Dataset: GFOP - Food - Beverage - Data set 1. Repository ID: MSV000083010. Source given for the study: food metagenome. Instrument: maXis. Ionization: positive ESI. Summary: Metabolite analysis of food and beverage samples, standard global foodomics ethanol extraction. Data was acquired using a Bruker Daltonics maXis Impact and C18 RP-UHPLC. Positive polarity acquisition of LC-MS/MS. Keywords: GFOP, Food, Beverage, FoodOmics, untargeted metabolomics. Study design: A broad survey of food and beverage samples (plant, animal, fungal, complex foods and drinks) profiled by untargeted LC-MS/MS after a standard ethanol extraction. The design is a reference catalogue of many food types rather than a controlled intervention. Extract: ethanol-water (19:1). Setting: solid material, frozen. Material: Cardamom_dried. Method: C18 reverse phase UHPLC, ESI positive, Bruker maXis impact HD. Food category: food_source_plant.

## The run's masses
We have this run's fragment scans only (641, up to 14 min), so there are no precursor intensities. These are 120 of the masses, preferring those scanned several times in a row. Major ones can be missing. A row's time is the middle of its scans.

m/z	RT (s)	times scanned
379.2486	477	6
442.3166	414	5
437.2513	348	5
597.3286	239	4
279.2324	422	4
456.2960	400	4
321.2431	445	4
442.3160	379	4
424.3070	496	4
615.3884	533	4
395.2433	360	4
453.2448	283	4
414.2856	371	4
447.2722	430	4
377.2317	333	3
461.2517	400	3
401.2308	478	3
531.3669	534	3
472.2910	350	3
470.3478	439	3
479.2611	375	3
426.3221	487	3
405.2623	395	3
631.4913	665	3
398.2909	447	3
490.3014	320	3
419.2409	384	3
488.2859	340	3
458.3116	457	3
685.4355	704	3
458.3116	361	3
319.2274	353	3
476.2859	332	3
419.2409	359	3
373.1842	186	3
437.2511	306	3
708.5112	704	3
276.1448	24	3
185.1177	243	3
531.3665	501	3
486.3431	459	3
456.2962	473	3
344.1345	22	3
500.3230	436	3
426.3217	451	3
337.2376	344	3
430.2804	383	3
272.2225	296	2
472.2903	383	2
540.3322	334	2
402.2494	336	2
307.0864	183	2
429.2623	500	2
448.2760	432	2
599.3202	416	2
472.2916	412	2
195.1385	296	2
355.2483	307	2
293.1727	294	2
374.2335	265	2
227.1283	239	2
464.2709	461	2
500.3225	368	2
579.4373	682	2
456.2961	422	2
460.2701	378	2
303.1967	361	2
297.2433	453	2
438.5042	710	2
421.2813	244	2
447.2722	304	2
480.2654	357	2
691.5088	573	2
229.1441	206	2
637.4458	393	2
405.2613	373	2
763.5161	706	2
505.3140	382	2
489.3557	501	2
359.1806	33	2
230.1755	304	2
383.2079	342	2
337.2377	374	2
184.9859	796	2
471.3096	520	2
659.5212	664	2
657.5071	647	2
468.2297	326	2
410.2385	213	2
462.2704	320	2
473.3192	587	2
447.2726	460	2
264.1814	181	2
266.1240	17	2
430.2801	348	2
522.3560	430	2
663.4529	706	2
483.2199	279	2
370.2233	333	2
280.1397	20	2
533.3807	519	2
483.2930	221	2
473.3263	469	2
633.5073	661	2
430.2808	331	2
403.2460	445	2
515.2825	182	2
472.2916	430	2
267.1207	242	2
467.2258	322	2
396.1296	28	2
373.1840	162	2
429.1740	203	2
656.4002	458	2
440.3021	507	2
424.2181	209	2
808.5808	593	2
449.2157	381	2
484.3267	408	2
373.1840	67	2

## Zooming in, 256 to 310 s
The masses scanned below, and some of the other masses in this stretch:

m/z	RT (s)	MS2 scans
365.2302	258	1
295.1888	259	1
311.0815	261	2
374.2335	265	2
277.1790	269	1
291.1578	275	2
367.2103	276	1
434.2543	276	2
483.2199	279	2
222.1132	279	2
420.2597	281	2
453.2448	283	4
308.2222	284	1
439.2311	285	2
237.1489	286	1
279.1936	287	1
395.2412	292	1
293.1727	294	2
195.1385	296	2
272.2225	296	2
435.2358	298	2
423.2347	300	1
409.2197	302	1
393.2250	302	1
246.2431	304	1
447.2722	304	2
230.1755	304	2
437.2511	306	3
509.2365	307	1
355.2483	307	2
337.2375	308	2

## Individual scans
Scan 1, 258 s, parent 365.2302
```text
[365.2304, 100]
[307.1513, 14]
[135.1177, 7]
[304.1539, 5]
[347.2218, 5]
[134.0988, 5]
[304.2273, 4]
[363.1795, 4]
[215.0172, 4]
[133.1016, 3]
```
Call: Best ion formula, uncertain: C19H34NaO5+.

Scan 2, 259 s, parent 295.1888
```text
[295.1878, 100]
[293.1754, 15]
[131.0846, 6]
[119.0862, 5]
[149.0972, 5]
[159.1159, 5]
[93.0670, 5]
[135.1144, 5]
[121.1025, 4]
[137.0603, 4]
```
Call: No confident match or formula.

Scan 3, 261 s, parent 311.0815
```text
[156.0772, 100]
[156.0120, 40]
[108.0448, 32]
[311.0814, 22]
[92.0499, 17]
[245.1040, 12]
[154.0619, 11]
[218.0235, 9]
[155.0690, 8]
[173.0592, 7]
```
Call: Likely Sulfadimethoxine, COc1cc(NS(=O)(=O)c2ccc(N)cc2)nc(OC)n1 (C12H14N4O4S, [M+H]+). Estimated probability 0.79. Class: Benzene and substituted derivatives.
Candidates for C12H14N4O4S [M+H]+, with the chance of each:
  Sulfadimethoxine, COc1cc(NS(=O)(=O)c2ccc(N)cc2)nc(OC)n1 79%
  sulphamoprine, COc1cc(OC)nc(NS(=O)(=O)c2ccc(N)cc2)n1 9%
  Sulfadoxine, COc1ncnc(NS(=O)(=O)c2ccc(N)cc2)c1OC 5%
  other 7%
Peak formulas, by exact mass:
  311.0814 = C12H15N4O4S+ (precursor)
  245.1040 = C12H13N4O2+ loss of H2O2S
  218.0235 = C6H8N3O4S+ from *S(=O)(=O)Nc1cc(OC)nc(OC)n1
  156.0772 = C6H10N3O2+ from *Nc1cc(OC)nc(OC)n1
  156.0120 = C6H6NO2S+ from *S(=O)(=O)c1ccc(N)cc1
  154.0619 = C6H8N3O2+ from *Nc1cc(OC)nc(OC)n1
  108.0448 = C6H6NO+
  92.0499 = C6H6N+ from *c1ccc(N)cc1

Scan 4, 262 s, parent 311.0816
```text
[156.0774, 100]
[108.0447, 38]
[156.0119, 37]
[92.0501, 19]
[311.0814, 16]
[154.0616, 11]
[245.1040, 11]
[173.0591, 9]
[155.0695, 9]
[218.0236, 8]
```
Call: Likely Sulfadimethoxine, COc1cc(NS(=O)(=O)c2ccc(N)cc2)nc(OC)n1 (C12H14N4O4S, [M+H]+). Estimated probability 0.79. Class: Benzene and substituted derivatives.
Candidates for C12H14N4O4S [M+H]+, with the chance of each:
  Sulfadimethoxine, COc1cc(NS(=O)(=O)c2ccc(N)cc2)nc(OC)n1 79%
  sulphamoprine, COc1cc(OC)nc(NS(=O)(=O)c2ccc(N)cc2)n1 9%
  Sulfadoxine, COc1ncnc(NS(=O)(=O)c2ccc(N)cc2)c1OC 5%
  other 7%
Peak formulas, by exact mass:
  311.0814 = C12H15N4O4S+ (precursor)
  245.1040 = C12H13N4O2+ loss of H2O2S
  218.0236 = C6H8N3O4S+ from *S(=O)(=O)Nc1cc(OC)nc(OC)n1
  156.0774 = C6H10N3O2+ from *Nc1cc(OC)nc(OC)n1
  156.0119 = C6H6NO2S+ from *S(=O)(=O)c1ccc(N)cc1
  154.0616 = C6H8N3O2+ from *Nc1cc(OC)nc(OC)n1
  108.0447 = C6H6NO+
  92.0501 = C6H6N+ from *c1ccc(N)cc1

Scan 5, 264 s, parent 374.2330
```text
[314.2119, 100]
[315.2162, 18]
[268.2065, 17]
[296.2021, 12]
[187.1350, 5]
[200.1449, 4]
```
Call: Best ion formula, uncertain: C22H32NO4+. Estimated probability 0.69.
Peak formulas, by exact mass:
  314.2119 = C20H28NO2+ loss of C2H4O2
  296.2021 = C20H26NO+ loss of C2H6O3
  268.2065 = C19H26N+
  200.1449 = C14H18N+

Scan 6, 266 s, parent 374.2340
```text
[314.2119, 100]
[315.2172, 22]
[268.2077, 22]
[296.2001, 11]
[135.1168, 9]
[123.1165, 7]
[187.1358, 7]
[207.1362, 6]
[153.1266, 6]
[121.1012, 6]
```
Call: Best ion formula, uncertain: C22H32NO4+. Estimated probability 0.69.
Peak formulas, by exact mass:
  314.2119 = C20H28NO2+ loss of C2H4O2
  296.2001 = C17H28O4+•
  268.2077 = C19H26N+

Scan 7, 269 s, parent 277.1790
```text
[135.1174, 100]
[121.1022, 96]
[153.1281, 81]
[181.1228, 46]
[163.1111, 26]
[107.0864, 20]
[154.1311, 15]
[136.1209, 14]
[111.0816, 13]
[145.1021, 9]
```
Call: Best ion formula, uncertain: C17H25O3+. Estimated probability 0.59.
Peak formulas, by exact mass:
  181.1228 = C11H17O2+ loss of C6H8O
  145.1021 = C11H13+
  111.0816 = C7H11O+
  107.0864 = C8H11+

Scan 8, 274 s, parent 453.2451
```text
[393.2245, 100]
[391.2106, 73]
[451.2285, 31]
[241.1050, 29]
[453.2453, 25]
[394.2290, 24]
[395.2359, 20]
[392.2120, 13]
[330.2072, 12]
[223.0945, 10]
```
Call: Mass differences fit C2H4O2 to 393.2245.

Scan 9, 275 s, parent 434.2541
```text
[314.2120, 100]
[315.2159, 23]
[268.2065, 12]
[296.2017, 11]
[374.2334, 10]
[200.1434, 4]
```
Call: Best ion formula, uncertain: C24H36NO6+. Estimated probability 0.65.
Peak formulas, by exact mass:
  374.2334 = C22H32NO4+ loss of C2H4O2
  314.2120 = C20H28NO2+
  296.2017 = C20H26NO+
  268.2065 = C19H26N+
  200.1434 = C14H18N+

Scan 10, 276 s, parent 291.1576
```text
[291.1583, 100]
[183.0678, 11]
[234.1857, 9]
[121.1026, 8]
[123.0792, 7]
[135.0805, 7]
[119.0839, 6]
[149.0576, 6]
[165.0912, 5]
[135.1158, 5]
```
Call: Best ion formula, uncertain: C15H24NaO4+. Estimated probability 0.60.
Peak formulas, by exact mass:
  291.1583 = C15H24NaO4+ (precursor)
  165.0912 = C10H13O2+
  149.0576 = C7H10NaO2+
  135.0805 = C9H11O+
  123.0792 = C6H12NaO+

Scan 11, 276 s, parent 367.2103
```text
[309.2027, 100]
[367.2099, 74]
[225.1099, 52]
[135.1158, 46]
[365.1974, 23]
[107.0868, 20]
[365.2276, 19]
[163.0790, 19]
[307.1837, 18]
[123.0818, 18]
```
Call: No annotation.

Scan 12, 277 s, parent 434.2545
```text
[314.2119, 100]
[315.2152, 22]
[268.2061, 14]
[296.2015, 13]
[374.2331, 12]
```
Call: Best ion formula, uncertain: C24H36NO6+. Estimated probability 0.65.
Peak formulas, by exact mass:
  374.2331 = C22H32NO4+ loss of C2H4O2
  314.2119 = C20H28NO2+
  296.2015 = C20H26NO+
  268.2061 = C19H26N+

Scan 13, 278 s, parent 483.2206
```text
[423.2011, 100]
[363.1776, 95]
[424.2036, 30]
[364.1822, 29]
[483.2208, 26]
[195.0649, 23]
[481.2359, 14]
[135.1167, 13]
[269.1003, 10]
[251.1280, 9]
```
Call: Ion C22H36NaO10+, likely [M+Na]+ of C22H36O10; structure open. Estimated probability 0.82.
Peak formulas, by exact mass:
  483.2208 = C22H36NaO10+ (precursor)
  423.2011 = C20H32NaO8+ loss of C2H4O2
  363.1776 = C18H28NaO6+
  269.1003 = C11H18NaO6+
  251.1280 = C14H19O4+
  195.0649 = C10H11O4+

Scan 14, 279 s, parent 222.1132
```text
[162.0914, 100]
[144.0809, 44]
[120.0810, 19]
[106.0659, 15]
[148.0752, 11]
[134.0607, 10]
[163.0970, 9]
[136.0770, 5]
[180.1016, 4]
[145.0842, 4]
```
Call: Ion C12H16NO3+, likely [M+H]+ of C12H15NO3; structure open. Estimated probability 0.92.
Candidates for C12H15NO3 [M+H]+, with the chance of each:
  4-(4-acetamidophenyl)butanoic acid, CC(=O)Nc1ccc(CCCC(=O)O)cc1 12%
  other 88%
Peak formulas, by exact mass:
  180.1016 = C10H14NO2+ loss of C2H2O
  162.0914 = C10H12NO+ loss of C2H4O2
  148.0752 = C9H10NO+ loss of C3H6O2
  144.0809 = C10H10N+ loss of C2H6O3
  136.0770 = C8H10NO+ loss of C4H6O2
  134.0607 = C8H8NO+ loss of C4H8O2
  120.0810 = C8H10N+
  106.0659 = C7H8N+

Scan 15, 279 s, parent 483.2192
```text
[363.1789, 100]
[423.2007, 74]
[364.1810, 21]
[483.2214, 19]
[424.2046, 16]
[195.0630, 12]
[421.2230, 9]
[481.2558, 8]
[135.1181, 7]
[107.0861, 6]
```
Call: Ion C22H36NaO10+, likely [M+Na]+ of C22H36O10; structure open. Estimated probability 0.88.
Peak formulas, by exact mass:
  483.2214 = C22H36NaO10+ (precursor)
  423.2007 = C20H32NaO8+ loss of C2H4O2
  421.2230 = C21H34NaO7+ loss of CH2O3
  363.1789 = C18H28NaO6+
  195.0630 = C8H12NaO4+
  107.0861 = C8H11+

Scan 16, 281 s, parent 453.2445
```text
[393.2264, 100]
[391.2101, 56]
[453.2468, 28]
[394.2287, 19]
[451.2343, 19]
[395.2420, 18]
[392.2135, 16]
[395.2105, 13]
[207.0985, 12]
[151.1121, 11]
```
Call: Not annotated.

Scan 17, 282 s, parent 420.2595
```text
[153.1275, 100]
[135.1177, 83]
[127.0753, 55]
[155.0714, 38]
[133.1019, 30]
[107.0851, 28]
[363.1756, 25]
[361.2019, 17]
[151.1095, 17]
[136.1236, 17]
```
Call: Ion C20H38NO8+, likely [M+NH4]+ of C20H34O8; structure open. Estimated probability 0.96.
Peak formulas, by exact mass:
  155.0714 = C8H11O3+
  127.0753 = C7H11O2+
  107.0851 = C8H11+

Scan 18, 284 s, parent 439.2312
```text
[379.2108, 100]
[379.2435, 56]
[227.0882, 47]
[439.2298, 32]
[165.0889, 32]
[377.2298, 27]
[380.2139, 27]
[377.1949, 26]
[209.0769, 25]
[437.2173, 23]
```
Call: Best ion formula, uncertain: C21H36NaO8+. Estimated probability 0.59.
Peak formulas, by exact mass:
  439.2298 = C21H36NaO8+ (precursor)
  379.2108 = C19H32NaO6+ loss of C2H4O2
  377.2298 = C20H34NaO5+ loss of CH2O3
  377.1949 = C19H30NaO6+ loss of C2H6O2
  165.0889 = C8H14NaO2+

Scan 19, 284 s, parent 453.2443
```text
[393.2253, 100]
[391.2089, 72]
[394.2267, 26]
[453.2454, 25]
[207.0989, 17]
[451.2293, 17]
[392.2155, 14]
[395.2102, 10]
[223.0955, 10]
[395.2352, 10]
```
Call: Mass differences fit C2H4O2 to 393.2253.

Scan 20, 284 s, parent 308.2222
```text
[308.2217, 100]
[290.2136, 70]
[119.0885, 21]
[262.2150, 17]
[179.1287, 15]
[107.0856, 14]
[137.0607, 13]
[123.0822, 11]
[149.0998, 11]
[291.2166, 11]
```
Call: Ion C18H30NO3+, likely [M+H]+ of C18H29NO3; structure open.

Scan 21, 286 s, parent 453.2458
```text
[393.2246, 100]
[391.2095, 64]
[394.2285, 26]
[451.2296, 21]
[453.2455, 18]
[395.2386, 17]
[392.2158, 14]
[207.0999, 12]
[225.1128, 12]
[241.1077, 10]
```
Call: Mass differences fit C2H4O2 to 393.2246.

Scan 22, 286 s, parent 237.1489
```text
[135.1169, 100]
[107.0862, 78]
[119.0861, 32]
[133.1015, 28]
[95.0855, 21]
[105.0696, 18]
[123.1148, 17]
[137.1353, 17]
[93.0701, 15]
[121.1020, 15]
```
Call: The ion is C14H21O3+. Estimated probability 0.99.
Peak formulas, by exact mass:
  119.0861 = C9H11+
  107.0862 = C8H11+
  105.0696 = C8H9+
  95.0855 = C7H11+
  93.0701 = C7H9+

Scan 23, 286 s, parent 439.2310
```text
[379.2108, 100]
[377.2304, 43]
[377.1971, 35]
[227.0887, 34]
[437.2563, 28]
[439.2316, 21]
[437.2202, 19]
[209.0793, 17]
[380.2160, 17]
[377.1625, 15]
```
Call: Best ion formula, uncertain: C21H36NaO8+. Estimated probability 0.81.
Peak formulas, by exact mass:
  439.2316 = C21H36NaO8+ (precursor)
  379.2108 = C19H32NaO6+ loss of C2H4O2
  377.2304 = C20H34NaO5+ loss of CH2O3
  227.0887 = C9H16NaO5+
  209.0793 = C9H14NaO4+

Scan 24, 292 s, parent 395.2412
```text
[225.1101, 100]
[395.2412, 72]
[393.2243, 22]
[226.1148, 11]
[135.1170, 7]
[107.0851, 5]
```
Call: Ion C20H36NaO6+, likely [M+Na]+ of C20H36O6; structure open. Estimated probability 0.90.
Peak formulas, by exact mass:
  395.2412 = C20H36NaO6+ (precursor)
  225.1101 = C10H18NaO4+
  107.0851 = C8H11+

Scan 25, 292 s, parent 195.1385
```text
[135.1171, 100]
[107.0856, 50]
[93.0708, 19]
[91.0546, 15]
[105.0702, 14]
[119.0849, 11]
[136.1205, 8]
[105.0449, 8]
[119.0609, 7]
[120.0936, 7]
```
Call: The ion is C12H19O2+. Estimated probability 1.00.
Candidates for C12H18O2 [M+H]+, with the chance of each:
  C=C(C)C1CC=C(C)C(OC(C)=O)C1 11%
  Myrtenyl acetate, CC(=O)OCC1=CCC2CC1C2(C)C 8%
  other 81%
Peak formulas, by exact mass:
  119.0849 = C9H11+ loss of C3H8O2
  107.0856 = C8H11+ loss of C4H8O2
  105.0702 = C8H9+ loss of C4H10O2
  93.0708 = C7H9+
  91.0546 = C7H7+

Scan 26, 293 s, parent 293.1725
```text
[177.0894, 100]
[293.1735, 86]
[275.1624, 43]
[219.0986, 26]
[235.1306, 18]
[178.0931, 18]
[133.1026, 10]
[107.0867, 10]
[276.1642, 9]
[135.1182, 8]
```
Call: Best ion formula, uncertain: C15H26NaO4+. Estimated probability 0.81.
Peak formulas, by exact mass:
  293.1735 = C15H26NaO4+ (precursor)
  275.1624 = C15H24NaO3+ loss of H2O
  235.1306 = C12H20NaO3+ loss of C3H6O
  177.0894 = C9H14NaO2+
  107.0867 = C8H11+

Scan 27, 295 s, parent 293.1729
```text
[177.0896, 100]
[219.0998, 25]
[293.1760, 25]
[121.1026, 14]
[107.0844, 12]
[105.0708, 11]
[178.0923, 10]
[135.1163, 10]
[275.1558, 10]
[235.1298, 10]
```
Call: Best ion formula, uncertain: C15H26NaO4+. Estimated probability 0.82.
Peak formulas, by exact mass:
  293.1760 = C15H26NaO4+ (precursor)
  219.0998 = C11H16NaO3+ loss of C4H10O
  177.0896 = C9H14NaO2+
  105.0708 = C8H9+

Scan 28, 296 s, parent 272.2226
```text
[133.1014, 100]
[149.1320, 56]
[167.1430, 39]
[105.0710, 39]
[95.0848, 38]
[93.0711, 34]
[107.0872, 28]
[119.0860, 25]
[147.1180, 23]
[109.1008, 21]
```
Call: Best ion formula, uncertain: C15H30NO3+. The call may need more than this one scan. Estimated probability 0.67.
Peak formulas, by exact mass:
  167.1430 = C11H19O+
  149.1320 = C11H17+
  147.1180 = C11H15+
  119.0860 = C9H11+
  109.1008 = C8H13+
  105.0710 = C8H9+
  95.0848 = C7H11+
  93.0711 = C7H9+

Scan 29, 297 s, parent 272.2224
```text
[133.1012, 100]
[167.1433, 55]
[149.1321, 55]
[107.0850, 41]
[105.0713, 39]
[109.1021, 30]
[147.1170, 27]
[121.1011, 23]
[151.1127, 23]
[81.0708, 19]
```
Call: Ion C15H30NO3+, likely [M+NH4]+ of C15H26O3; structure open. Estimated probability 0.91.
Peak formulas, by exact mass:
  167.1433 = C11H19O+
  149.1321 = C11H17+
  147.1170 = C11H15+
  109.1021 = C8H13+
  107.0850 = C8H11+
  81.0708 = C6H9+

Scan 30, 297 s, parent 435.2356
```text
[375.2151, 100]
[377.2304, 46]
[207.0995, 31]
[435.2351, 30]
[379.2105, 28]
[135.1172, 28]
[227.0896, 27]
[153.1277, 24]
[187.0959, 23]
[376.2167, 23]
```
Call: Ion C22H36NaO7+, likely [M+Na]+ of C22H36O7; structure open. Estimated probability 0.77.
Peak formulas, by exact mass:
  435.2351 = C22H36NaO7+ (precursor)
  379.2105 = C19H32NaO6+ loss of C3H4O
  377.2304 = C20H34NaO5+ loss of C2H2O2
  375.2151 = C20H32NaO5+ loss of C2H4O2
  227.0896 = C9H16NaO5+
  207.0995 = C10H16NaO3+

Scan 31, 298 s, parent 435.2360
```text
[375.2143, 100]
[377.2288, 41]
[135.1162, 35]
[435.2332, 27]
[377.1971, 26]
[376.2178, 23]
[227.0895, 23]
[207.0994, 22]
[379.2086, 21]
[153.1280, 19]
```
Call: Ion C22H36NaO7+, likely [M+Na]+ of C22H36O7; structure open. Estimated probability 0.78.
Peak formulas, by exact mass:
  435.2332 = C22H36NaO7+ (precursor)
  379.2086 = C19H32NaO6+ loss of C3H4O
  375.2143 = C20H32NaO5+ loss of C2H4O2
  227.0895 = C9H16NaO5+
  207.0994 = C10H16NaO3+

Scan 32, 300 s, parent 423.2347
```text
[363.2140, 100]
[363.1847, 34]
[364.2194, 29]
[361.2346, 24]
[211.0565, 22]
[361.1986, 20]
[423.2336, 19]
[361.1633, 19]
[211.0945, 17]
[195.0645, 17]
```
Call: Mass differences fit C2H4O2 to 363.2140.

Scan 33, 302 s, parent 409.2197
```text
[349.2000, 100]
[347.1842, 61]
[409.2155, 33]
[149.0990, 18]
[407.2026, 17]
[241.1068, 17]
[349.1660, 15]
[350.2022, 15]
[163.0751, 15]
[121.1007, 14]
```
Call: Ion C20H34NaO7+, likely [M+Na]+ of C20H34O7; structure open. Estimated probability 0.73.
Peak formulas, by exact mass:
  349.2000 = C18H30NaO5+ loss of C2H4O2
  347.1842 = C18H28NaO5+ loss of C2H6O2
  241.1068 = C12H17O5+
  163.0751 = C10H11O2+

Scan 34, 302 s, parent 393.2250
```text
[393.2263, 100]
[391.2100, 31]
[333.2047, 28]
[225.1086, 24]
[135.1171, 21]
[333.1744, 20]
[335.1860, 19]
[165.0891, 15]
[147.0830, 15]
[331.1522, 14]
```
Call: Best ion formula, uncertain: C20H34NaO6+. Estimated probability 0.88.
Peak formulas, by exact mass:
  393.2263 = C20H34NaO6+ (precursor)
  333.2047 = C18H30NaO4+ loss of C2H4O2
  165.0891 = C8H14NaO2+

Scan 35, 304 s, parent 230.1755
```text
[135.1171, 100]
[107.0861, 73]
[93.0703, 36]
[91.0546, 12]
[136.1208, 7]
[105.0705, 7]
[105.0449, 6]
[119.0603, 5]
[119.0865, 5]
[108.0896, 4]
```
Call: Ion C12H24NO3+, likely [M+NH4]+ of C12H20O3; structure open. Estimated probability 0.97.
Candidates for C12H20O3 [M+NH4]+, with the chance of each:
  CC(=O)OC1CC(C(C)(C)O)CC=C1C 28%
  CC(=O)OC1CC2C(CC1(C)O)C2(C)C 3%
  other 69%
Peak formulas, by exact mass:
  119.0865 = C9H11+
  107.0861 = C8H11+
  105.0705 = C8H9+
  93.0703 = C7H9+
  91.0546 = C7H7+

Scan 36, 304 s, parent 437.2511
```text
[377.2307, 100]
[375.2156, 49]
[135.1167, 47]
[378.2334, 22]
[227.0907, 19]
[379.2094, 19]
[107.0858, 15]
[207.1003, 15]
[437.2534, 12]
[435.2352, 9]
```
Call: Ion C22H38NaO7+, likely [M+Na]+ of C22H38O7; structure open. Estimated probability 0.77.
Peak formulas, by exact mass:
  437.2534 = C22H38NaO7+ (precursor)
  379.2094 = C19H32NaO6+ loss of C3H6O
  377.2307 = C20H34NaO5+ loss of C2H4O2
  375.2156 = C20H32NaO5+ loss of C2H6O2
  227.0907 = C9H16NaO5+
  207.1003 = C10H16NaO3+
  107.0858 = C8H11+

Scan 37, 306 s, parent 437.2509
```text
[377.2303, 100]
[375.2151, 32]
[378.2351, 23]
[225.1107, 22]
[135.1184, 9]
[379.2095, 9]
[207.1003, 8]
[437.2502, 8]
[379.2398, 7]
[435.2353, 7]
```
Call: Ion C22H38NaO7+, likely [M+Na]+ of C22H38O7; structure open. Estimated probability 0.76.
Peak formulas, by exact mass:
  437.2502 = C22H38NaO7+ (precursor)
  379.2095 = C19H32NaO6+ loss of C3H6O
  377.2303 = C20H34NaO5+ loss of C2H4O2
  375.2151 = C20H32NaO5+ loss of C2H6O2
  225.1107 = C10H18NaO4+
  207.1003 = C10H16NaO3+

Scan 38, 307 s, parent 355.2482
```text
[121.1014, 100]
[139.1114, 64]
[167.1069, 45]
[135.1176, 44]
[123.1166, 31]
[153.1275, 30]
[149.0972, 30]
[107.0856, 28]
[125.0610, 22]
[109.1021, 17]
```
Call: Ion C20H35O5+, likely [M+H]+ of C20H34O5; structure open. Estimated probability 0.85.
Peak formulas, by exact mass:
  167.1069 = C10H15O2+
  149.0972 = C10H13O+
  139.1114 = C9H15O+
  125.0610 = C7H9O2+
  109.1021 = C8H13+
  107.0856 = C8H11+

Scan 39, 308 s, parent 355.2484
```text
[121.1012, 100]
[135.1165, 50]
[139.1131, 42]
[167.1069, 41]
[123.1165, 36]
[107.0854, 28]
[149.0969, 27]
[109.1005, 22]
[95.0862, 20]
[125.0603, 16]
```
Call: Ion C20H35O5+, likely [M+H]+ of C20H34O5; structure open. Estimated probability 0.85.
Peak formulas, by exact mass:
  167.1069 = C10H15O2+
  149.0969 = C10H13O+
  139.1131 = C9H15O+
  125.0603 = C7H9O2+
  109.1005 = C8H13+
  107.0854 = C8H11+
  95.0862 = C7H11+

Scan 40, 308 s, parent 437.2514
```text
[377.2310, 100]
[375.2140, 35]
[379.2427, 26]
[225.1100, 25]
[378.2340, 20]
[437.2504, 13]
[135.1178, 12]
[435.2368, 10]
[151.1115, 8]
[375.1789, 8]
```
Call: Ion C22H38NaO7+, likely [M+Na]+ of C22H38O7; structure open. Estimated probability 0.74.
Peak formulas, by exact mass:
  437.2504 = C22H38NaO7+ (precursor)
  377.2310 = C20H34NaO5+ loss of C2H4O2
  375.2140 = C20H32NaO5+ loss of C2H6O2
  225.1100 = C10H18NaO4+

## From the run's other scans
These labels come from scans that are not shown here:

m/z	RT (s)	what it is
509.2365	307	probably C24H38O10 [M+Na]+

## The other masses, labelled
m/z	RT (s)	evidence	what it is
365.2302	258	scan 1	tentatively C19H34NaO5+
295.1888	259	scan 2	unassigned
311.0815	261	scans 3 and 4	likely Sulfadimethoxine, C12H14N4O4S [M+H]+, often an added standard
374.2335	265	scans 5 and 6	tentatively C22H32NO4+
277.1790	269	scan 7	tentatively C17H25O3+
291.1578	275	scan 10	tentatively C15H24NaO4+
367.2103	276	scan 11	unassigned
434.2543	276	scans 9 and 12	tentatively C24H36NO6+
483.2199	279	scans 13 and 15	probably C22H36O10 [M+Na]+
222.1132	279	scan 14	probably C12H15NO3 [M+H]+
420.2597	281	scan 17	probably C20H34O8 [M+NH4]+
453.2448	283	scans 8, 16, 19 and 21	unassigned
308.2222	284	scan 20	probably C18H29NO3 [M+H]+
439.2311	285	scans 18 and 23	tentatively C21H36NaO8+
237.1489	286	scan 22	C14H21O3+
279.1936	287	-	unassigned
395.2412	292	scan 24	probably C20H36O6 [M+Na]+
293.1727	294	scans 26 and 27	tentatively C15H26NaO4+
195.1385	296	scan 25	C12H19O2+
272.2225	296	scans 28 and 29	probably C15H26O3 [M+NH4]+
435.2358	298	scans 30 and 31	probably C22H36O7 [M+Na]+
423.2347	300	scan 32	unassigned
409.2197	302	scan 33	probably C20H34O7 [M+Na]+
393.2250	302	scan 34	tentatively C20H34NaO6+
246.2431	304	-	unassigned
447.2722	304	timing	probably [2M+Na]+ of the molecule that gives 230.1755 (C12H20O3)
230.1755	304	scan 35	probably C12H20O3 [M+NH4]+
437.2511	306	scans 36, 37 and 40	probably C22H38O7 [M+Na]+
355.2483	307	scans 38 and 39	probably C20H34O5 [M+H]+
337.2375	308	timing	probably [M+H-H2O]+ of the molecule that gives 355.2483 (C20H34O5)

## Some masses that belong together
- At 304 s, 2 masses probably come from one molecule, C12H20O3: 230.1755 [M+NH4]+ and 447.2722 [2M+Na]+.
- At 307 s, 2 masses probably come from one molecule, C20H34O5: 355.2483 [M+H]+ and 337.2375 [M+H-H2O]+.